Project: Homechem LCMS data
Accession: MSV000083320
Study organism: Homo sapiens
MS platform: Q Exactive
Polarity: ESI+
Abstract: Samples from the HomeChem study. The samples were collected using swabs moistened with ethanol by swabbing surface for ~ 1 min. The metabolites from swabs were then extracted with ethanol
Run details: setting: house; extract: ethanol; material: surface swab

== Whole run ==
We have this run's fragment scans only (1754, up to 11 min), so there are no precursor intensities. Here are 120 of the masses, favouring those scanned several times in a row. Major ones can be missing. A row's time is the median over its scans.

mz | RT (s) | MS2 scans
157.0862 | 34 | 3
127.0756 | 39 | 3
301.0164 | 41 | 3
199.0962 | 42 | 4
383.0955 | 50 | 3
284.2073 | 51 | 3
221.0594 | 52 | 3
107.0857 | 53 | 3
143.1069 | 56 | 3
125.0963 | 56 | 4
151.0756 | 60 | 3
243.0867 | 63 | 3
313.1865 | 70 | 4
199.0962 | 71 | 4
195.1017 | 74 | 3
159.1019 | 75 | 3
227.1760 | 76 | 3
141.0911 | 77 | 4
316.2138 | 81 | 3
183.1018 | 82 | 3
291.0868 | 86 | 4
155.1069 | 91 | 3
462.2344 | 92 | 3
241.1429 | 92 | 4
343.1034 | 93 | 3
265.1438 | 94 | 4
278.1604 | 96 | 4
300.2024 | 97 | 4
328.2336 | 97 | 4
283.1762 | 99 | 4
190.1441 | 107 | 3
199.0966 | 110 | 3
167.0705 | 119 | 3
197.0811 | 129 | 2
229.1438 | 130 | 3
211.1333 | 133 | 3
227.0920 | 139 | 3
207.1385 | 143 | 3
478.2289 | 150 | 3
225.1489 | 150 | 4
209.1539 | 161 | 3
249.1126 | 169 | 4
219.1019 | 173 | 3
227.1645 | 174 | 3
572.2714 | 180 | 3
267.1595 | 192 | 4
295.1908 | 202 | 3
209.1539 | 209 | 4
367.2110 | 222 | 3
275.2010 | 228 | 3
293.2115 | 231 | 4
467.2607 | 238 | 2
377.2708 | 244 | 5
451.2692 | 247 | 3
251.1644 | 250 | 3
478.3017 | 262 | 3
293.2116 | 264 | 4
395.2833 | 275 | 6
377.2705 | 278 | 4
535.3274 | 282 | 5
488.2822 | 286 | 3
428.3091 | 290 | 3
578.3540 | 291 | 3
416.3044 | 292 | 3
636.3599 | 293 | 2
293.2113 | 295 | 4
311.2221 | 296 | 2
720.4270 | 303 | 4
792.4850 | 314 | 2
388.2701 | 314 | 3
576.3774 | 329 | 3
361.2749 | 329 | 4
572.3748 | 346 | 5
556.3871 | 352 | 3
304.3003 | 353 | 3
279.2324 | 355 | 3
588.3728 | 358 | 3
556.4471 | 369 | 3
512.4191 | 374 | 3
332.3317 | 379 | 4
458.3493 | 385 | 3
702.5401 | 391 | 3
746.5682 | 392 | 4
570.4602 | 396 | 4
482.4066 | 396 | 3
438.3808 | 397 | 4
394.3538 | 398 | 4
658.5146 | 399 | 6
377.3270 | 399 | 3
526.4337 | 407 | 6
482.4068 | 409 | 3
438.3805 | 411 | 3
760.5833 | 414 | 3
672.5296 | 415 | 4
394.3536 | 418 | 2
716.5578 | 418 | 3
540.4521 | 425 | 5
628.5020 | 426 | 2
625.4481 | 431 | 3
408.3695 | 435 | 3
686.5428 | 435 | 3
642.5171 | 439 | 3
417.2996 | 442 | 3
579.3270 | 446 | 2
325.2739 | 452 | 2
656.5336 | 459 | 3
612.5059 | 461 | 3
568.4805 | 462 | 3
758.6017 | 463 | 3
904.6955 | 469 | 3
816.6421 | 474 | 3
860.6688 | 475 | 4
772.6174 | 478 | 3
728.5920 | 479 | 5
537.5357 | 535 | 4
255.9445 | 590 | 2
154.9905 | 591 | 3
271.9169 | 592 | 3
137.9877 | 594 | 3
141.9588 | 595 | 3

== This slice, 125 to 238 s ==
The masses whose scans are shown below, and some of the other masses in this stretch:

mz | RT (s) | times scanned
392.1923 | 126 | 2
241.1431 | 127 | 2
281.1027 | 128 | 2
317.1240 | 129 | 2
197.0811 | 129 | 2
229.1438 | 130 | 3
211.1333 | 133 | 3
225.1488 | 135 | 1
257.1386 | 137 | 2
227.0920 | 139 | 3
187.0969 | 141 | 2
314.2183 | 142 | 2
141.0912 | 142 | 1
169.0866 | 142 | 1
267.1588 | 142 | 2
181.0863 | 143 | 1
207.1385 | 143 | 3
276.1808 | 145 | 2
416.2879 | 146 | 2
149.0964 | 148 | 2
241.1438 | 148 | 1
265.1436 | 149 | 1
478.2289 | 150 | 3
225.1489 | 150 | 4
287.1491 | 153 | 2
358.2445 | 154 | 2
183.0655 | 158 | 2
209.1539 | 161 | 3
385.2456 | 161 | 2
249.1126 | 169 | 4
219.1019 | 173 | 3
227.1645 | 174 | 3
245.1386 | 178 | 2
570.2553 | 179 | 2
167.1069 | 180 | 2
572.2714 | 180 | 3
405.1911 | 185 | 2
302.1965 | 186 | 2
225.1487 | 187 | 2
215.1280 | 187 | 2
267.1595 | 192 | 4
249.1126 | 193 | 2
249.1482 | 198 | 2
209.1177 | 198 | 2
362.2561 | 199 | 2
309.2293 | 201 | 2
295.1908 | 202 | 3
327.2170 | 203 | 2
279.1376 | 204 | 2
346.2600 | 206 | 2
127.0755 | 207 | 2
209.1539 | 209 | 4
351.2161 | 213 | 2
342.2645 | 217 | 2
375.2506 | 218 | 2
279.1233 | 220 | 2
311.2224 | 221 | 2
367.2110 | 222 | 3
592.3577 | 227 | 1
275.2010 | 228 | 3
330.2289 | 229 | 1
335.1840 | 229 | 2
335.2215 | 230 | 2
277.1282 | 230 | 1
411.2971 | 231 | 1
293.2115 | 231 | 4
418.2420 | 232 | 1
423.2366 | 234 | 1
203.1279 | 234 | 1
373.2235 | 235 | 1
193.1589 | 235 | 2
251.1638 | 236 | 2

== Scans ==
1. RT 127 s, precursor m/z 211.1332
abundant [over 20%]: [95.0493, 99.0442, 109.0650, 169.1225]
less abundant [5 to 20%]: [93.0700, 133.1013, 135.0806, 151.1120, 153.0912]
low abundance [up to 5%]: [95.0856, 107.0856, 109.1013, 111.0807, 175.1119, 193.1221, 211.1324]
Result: Assigned ions: 169.1225 C10H17O2+, 99.0442 C5H7O2+. Composition C12H19O3+; not identified further. (p = 1.00)

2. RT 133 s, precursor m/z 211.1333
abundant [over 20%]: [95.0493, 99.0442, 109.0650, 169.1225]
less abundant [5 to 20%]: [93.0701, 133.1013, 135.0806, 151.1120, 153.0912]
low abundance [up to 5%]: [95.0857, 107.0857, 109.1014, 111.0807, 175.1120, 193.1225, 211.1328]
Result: Assigned product ions: 169.1225 C10H17O2+, 99.0442 C5H7O2+, 95.0493 C6H7O+. Composition C12H19O3+; not identified further. (p = 1.00)

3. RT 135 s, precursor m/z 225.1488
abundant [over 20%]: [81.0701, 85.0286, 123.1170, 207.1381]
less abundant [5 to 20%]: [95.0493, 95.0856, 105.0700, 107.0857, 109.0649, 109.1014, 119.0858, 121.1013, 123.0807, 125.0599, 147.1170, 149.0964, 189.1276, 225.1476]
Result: Fragment formulas: 207.1381 C13H19O2+, 149.0964 C10H13O+, 123.1170 C9H15+, 95.0493 C6H7O+, 85.0286 C4H5O2+, 81.0701 C6H9+. Composition C13H21O3+; not identified further. (p = 1.00)

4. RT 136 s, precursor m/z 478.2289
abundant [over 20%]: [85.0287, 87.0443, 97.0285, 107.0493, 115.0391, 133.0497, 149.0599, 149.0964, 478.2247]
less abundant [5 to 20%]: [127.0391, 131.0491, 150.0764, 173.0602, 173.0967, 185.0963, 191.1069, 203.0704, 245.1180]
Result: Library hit: CC(CCc1ccc(O)cc1)OC1OC(COC2OCC(O)(CO)C2O)C(O)C(O)C1O; C21H32O11; [M+NH4]+. Regioisomers cannot be ruled out by MS2.

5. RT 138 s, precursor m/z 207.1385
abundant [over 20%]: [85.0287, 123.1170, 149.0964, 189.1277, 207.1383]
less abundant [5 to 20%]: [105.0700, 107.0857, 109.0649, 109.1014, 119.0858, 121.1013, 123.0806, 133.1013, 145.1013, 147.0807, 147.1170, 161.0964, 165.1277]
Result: Fragments: 149.0964 C10H13O+, 123.1170 C9H15+. Composition C13H19O2+; not identified further. (p = 0.99)

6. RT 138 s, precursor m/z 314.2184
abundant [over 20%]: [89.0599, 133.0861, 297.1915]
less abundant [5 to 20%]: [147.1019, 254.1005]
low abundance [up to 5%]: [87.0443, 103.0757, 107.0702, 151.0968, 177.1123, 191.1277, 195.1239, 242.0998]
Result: Peaks explained: 297.1915 C13H29O7+, 195.1239 C8H19O5+, 147.1019 C7H15O3+, 133.0861 C6H13O3+, 89.0599 C4H9O2+, 87.0443 C4H7O2+. Likely formula C13H28O7 ([M+NH4]+, ion C13H32NO7+). (p = 0.99)

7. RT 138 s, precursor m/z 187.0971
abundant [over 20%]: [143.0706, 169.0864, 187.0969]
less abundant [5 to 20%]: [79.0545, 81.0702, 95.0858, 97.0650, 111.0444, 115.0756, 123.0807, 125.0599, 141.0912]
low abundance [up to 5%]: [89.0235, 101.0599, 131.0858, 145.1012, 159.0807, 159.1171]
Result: Assigned ions: 169.0864 C9H13O3+, 143.0706 C7H11O3+, 141.0912 C8H13O2+, 125.0599 C7H9O2+, 123.0807 C8H11O+, 97.0650 C6H9O+. Composition C9H15O4+; not identified further. (p = 1.00)

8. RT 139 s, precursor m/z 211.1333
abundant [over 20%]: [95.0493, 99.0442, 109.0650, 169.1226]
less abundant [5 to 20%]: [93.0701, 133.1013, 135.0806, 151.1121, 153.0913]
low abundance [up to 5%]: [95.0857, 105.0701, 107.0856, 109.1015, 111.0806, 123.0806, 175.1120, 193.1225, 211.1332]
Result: Assigned product ions: 169.1226 C10H17O2+, 109.0650 C7H9O+, 99.0442 C5H7O2+, 95.0493 C6H7O+. Composition C12H19O3+; not identified further. (p = 1.00)

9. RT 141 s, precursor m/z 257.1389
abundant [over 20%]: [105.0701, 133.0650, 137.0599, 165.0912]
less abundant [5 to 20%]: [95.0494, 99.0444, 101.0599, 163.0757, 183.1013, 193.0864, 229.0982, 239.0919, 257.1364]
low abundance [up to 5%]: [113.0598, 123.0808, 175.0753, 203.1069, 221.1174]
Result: Fragment formulas: 193.0864 C11H13O3+, 165.0912 C10H13O2+, 163.0757 C10H11O2+, 137.0599 C8H9O2+, 133.0650 C9H9O+, 105.0701 C8H9+. Likely formula C13H20O5 ([M+H]+, ion C13H21O5+). (p = 0.95).
Chance of each structure for C13H20O5 [M+H]+: 2-[4-(3-Hydroxypropyl)-2-methoxyphenoxy]-1,3-propanediol, COc1cc(CCCO)ccc1OC(CO)CO, p=17%; not listed, p=83%

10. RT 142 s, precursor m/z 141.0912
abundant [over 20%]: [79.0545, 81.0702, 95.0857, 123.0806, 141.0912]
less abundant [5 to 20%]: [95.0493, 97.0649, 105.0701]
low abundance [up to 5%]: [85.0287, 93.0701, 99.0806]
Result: Fragment formulas: 123.0806 C8H11O+, 95.0857 C7H11+, 81.0702 C6H9+. Level 3: related to the [M+H]+ ion of Terrein, CC=CC1=CC(=O)C(O)C1O, with +H2 -O (-13.9793 Da). Likely C8H12O2, observed as [M+H]+. Suggests a carbonyl reduced to CH2.

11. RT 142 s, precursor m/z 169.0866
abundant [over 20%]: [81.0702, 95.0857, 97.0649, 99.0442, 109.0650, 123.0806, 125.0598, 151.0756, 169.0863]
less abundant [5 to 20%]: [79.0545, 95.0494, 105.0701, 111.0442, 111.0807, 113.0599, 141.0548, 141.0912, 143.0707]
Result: Fragment formulas: 123.0806 C8H11O+, 95.0857 C7H11+. Composition C9H13O3+; not identified further. (p = 0.99)

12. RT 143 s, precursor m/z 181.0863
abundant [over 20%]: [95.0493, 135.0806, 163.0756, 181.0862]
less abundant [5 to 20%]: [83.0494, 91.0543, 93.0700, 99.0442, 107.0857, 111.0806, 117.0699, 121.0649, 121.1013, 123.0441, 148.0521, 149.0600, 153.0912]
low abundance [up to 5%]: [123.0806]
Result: Fragment formulas: 163.0756 C10H11O2+, 135.0806 C9H11O+, 95.0493 C6H7O+. Composition C10H13O3+; not identified further. (p = 1.00)

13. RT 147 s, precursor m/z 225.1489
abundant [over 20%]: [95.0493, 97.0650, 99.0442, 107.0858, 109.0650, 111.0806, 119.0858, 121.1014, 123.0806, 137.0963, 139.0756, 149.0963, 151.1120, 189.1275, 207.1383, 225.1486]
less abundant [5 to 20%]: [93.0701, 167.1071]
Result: Likely formula C13H20O3 ([M+H]+, ion C13H21O3+). (p = 0.76)

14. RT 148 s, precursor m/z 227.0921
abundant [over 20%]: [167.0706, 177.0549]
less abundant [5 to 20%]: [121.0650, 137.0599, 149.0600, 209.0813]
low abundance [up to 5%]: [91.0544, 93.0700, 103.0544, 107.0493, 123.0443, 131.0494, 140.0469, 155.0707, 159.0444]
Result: Peaks explained: 177.0549 C10H9O3+, 167.0706 C9H11O3+, 149.0600 C9H9O2+, 121.0650 C8H9O+. Composition C11H15O5+; not identified further. (p = 1.00)

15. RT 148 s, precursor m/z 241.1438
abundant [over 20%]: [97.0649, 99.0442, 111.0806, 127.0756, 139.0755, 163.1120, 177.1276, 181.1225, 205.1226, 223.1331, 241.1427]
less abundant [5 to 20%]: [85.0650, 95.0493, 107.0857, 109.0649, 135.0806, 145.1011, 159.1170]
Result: Fragment formulas: 223.1331 C13H19O3+, 99.0442 C5H7O2+, 97.0649 C6H9O+. Composition C13H21O4+; not identified further. (p = 0.99)

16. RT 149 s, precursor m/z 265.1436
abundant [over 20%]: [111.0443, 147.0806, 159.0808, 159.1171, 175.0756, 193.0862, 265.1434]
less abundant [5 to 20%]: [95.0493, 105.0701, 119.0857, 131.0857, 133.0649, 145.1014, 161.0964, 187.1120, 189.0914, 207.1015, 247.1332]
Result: Assigned ions: 193.0862 C11H13O3+, 175.0756 C11H11O2+, 147.0806 C10H11O+, 111.0443 C6H7O2+. Composition C15H21O4+; not identified further. (p = 1.00)

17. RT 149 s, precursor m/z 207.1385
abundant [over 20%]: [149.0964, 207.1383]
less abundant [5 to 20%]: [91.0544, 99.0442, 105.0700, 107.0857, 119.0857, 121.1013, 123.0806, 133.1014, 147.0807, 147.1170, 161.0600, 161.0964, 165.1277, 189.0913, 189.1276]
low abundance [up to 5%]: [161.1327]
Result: Assigned ions: 189.1276 C13H17O+, 165.1277 C11H17O+, 161.0964 C11H13O+, 149.0964 C10H13O+, 147.0807 C10H11O+, 119.0857 C9H11+. Composition C13H19O2+; not identified further. (p = 1.00)

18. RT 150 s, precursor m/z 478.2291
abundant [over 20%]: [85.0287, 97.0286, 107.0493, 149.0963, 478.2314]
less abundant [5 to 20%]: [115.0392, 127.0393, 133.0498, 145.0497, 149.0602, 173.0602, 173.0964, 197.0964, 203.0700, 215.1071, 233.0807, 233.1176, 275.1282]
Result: Assigned ions: 149.0963 C10H13O+, 107.0493 C7H7O+, 85.0287 C4H5O2+. Likely formula C21H32O11 ([M+NH4]+, ion C21H36NO11+). (p = 0.99). Likely class: Fatty Acyls.
Chance of each structure for C21H32O11 [M+NH4]+: CC(CCc1ccc(O)cc1)OC1OC(COC2OC(CO)C(O)C2O)C(O)C(O)C1O, p=20%; CC(CCc1ccc(O)cc1)OC1OC(COC2OCC(O)(CO)C2O)C(O)C(O)C1O, p=8%; CC(CCc1ccc(O)cc1)OC1OC(COC2OCC(O)C(O)C2O)C(O)C(O)C1O, p=7%; not listed, p=65%

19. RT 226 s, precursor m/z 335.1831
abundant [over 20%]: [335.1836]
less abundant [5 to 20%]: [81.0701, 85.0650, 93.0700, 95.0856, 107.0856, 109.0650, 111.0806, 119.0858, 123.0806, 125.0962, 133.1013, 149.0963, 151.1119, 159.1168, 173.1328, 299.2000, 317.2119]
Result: Assigned product ions: 133.1013 C10H13+, 125.0962 C8H13O+. Likely formula C17H28O5 ([M+Na]+, ion C17H28NaO5+). (p = 0.80)

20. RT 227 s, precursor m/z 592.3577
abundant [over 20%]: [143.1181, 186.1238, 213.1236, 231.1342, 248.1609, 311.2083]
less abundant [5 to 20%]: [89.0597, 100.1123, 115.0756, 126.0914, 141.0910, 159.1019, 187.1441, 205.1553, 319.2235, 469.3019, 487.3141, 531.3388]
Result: Assigned ions: 311.2083 C15H27N4O3+, 231.1342 C10H19N2O4+, 186.1238 C8H16N3O2+, 143.1181 C7H15N2O+. Ion formula probably C26H50N5O10+. (p = 0.59)

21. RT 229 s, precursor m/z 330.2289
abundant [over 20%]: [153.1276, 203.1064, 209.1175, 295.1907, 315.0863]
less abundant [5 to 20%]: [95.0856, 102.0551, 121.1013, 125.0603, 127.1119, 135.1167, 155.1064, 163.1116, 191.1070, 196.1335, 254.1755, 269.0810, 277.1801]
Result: Appears at about the same time as scan 19, and together they fit one molecule, C17H28O5, as [M+Na]+ there and [M+NH4]+ here. The ion is then C17H32NO5+.

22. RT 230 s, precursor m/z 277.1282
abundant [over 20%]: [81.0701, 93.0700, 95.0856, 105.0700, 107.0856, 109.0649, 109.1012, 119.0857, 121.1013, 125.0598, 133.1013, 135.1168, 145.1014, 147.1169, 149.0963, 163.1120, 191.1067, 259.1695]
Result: Composition C12H21O7+; not identified further. A better scan would help confirm this. (p = 0.98)

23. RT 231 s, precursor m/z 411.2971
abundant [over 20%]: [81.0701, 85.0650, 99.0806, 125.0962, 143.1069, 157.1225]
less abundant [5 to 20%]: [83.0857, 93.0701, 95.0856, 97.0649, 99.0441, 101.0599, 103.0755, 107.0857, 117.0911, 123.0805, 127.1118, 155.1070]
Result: Ion formula probably C20H43O8+. A better scan would help confirm this. (p = 0.71)

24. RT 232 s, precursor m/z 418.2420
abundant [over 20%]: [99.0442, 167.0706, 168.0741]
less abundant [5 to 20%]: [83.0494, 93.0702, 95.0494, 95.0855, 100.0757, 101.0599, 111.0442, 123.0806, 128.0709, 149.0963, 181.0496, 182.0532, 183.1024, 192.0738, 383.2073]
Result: Small ions: 128.0709 C6H10NO2+, 123.0806 C8H11O+, 111.0442 C6H7O2+, 99.0442 C5H7O2+, 83.0494 C5H7O+.

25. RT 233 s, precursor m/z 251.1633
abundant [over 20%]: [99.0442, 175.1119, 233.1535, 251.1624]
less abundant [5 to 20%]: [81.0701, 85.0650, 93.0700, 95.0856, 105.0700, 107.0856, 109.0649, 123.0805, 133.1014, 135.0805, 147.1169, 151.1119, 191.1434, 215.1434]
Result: Losses from the precursor: H2O to 233.1535. Small ions: 135.0805 C9H11O+, 123.0805 C8H11O+, 109.0649 C7H9O+, 99.0442 C5H7O2+, 93.0700 C7H9+.

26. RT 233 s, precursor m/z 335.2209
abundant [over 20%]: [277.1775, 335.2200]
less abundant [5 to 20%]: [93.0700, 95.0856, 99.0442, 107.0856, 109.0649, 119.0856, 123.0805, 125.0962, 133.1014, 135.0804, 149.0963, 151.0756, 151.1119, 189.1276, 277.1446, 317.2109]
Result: Losses from the precursor: H2O to 317.2109. Small ions: 125.0962 C8H13O+, 123.0805 C8H11O+, 107.0856 C8H11+, 95.0856 C7H11+, 93.0700 C7H9+.

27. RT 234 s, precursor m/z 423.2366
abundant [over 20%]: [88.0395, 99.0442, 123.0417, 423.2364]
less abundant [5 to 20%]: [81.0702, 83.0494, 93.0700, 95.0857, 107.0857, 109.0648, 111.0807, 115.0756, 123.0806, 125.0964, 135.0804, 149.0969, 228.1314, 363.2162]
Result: Ion formula probably C21H36NaO7+. This spectrum alone may not be enough to confirm it. (p = 0.62)

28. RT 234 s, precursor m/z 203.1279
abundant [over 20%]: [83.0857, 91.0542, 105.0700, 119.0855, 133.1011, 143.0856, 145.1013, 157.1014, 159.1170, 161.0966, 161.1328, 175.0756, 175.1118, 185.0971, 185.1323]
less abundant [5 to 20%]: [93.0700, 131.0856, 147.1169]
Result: Ion formula probably C10H19O4+. A better scan would help confirm this.

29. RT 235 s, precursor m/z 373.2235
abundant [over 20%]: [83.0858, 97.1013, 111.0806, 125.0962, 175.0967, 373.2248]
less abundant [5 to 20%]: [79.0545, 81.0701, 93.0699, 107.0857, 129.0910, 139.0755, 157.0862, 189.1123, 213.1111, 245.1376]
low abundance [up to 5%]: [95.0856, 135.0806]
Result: Ion formula probably C19H33O7+. A better scan would help confirm this. (p = 0.85)

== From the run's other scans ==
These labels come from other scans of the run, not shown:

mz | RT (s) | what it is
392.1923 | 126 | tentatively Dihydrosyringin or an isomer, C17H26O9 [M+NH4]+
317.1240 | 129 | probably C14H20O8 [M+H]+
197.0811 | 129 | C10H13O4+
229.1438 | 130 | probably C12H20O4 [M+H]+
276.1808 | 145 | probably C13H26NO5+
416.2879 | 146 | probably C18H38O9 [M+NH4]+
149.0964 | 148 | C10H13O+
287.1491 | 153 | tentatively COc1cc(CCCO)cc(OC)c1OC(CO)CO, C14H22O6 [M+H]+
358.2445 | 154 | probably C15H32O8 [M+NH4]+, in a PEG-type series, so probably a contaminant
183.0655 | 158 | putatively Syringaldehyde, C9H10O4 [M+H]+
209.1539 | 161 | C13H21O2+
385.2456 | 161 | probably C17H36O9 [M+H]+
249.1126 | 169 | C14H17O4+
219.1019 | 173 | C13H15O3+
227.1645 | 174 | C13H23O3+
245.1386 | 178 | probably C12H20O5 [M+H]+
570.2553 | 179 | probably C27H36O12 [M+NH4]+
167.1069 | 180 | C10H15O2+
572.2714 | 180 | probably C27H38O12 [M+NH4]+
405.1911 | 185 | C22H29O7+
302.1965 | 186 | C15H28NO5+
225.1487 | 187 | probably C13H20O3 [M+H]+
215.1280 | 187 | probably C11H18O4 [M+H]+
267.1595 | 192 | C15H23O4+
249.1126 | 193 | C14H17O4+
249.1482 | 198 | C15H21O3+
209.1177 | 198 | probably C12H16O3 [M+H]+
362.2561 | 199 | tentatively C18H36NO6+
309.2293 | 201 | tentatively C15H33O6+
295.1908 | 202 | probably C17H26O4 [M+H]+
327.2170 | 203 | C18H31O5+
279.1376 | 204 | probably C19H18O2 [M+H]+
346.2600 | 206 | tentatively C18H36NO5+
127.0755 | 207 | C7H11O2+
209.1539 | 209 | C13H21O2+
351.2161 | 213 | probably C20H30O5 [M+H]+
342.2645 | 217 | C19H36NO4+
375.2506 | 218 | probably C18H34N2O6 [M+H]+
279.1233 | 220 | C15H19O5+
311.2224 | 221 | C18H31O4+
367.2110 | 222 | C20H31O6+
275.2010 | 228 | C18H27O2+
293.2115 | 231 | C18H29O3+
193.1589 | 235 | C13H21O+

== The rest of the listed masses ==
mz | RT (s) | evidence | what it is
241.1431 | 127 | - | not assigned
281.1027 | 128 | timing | probably [M+H-2H2O]+ of the molecule that gives 317.1240 (C14H20O8)
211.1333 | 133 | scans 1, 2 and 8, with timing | probably [M+H-H2O]+ of the molecule that gives 229.1438 (C12H20O4)
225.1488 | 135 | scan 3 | C13H21O3+
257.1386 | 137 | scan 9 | probably C13H20O5 [M+H]+
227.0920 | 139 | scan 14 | C11H15O5+
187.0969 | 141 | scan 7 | C9H15O4+
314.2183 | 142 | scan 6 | probably C13H28O7 [M+NH4]+, in a PEG-type series, so probably a contaminant
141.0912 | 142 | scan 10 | probably C8H12O2 [M+H]+
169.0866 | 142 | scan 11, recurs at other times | C9H13O3+ (perhaps background, or a peak's tail)
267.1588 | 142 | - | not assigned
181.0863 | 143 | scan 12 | C10H13O3+
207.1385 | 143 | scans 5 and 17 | C13H19O2+
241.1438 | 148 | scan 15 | C13H21O4+
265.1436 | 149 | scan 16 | C15H21O4+
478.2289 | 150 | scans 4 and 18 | putatively CC(CCc1ccc(O)cc1)OC1OC(COC2OCC(O)(CO)C2O)C(O)C(O)C1O or an isomer, C21H32O11 [M+NH4]+
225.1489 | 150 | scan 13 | probably C13H20O3 [M+H]+
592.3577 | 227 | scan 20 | tentatively C26H50N5O10+
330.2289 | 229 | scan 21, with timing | probably [M+NH4]+ of the molecule that gives 335.1840 (C17H28O5)
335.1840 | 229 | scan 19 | probably C17H28O5 [M+Na]+
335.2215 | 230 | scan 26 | not assigned
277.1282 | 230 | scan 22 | probably C12H21O7+
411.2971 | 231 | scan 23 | tentatively C20H43O8+
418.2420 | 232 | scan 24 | not assigned
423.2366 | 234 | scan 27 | tentatively C21H36NaO7+
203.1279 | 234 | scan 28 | tentatively C10H19O4+
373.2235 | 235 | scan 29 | tentatively C19H33O7+
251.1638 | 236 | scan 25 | not assigned

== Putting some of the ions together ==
- At 129 s, 2 masses probably come from one molecule, C14H20O8: 317.1240 [M+H]+ and 281.1027 [M+H-2H2O]+.
- At 130 s, 2 masses probably come from one molecule, C12H20O4: 229.1438 [M+H]+ and 211.1333 [M+H-H2O]+.
- At 229 s, 2 masses probably come from one molecule, C17H28O5: 335.1840 [M+Na]+ and 330.2289 [M+NH4]+.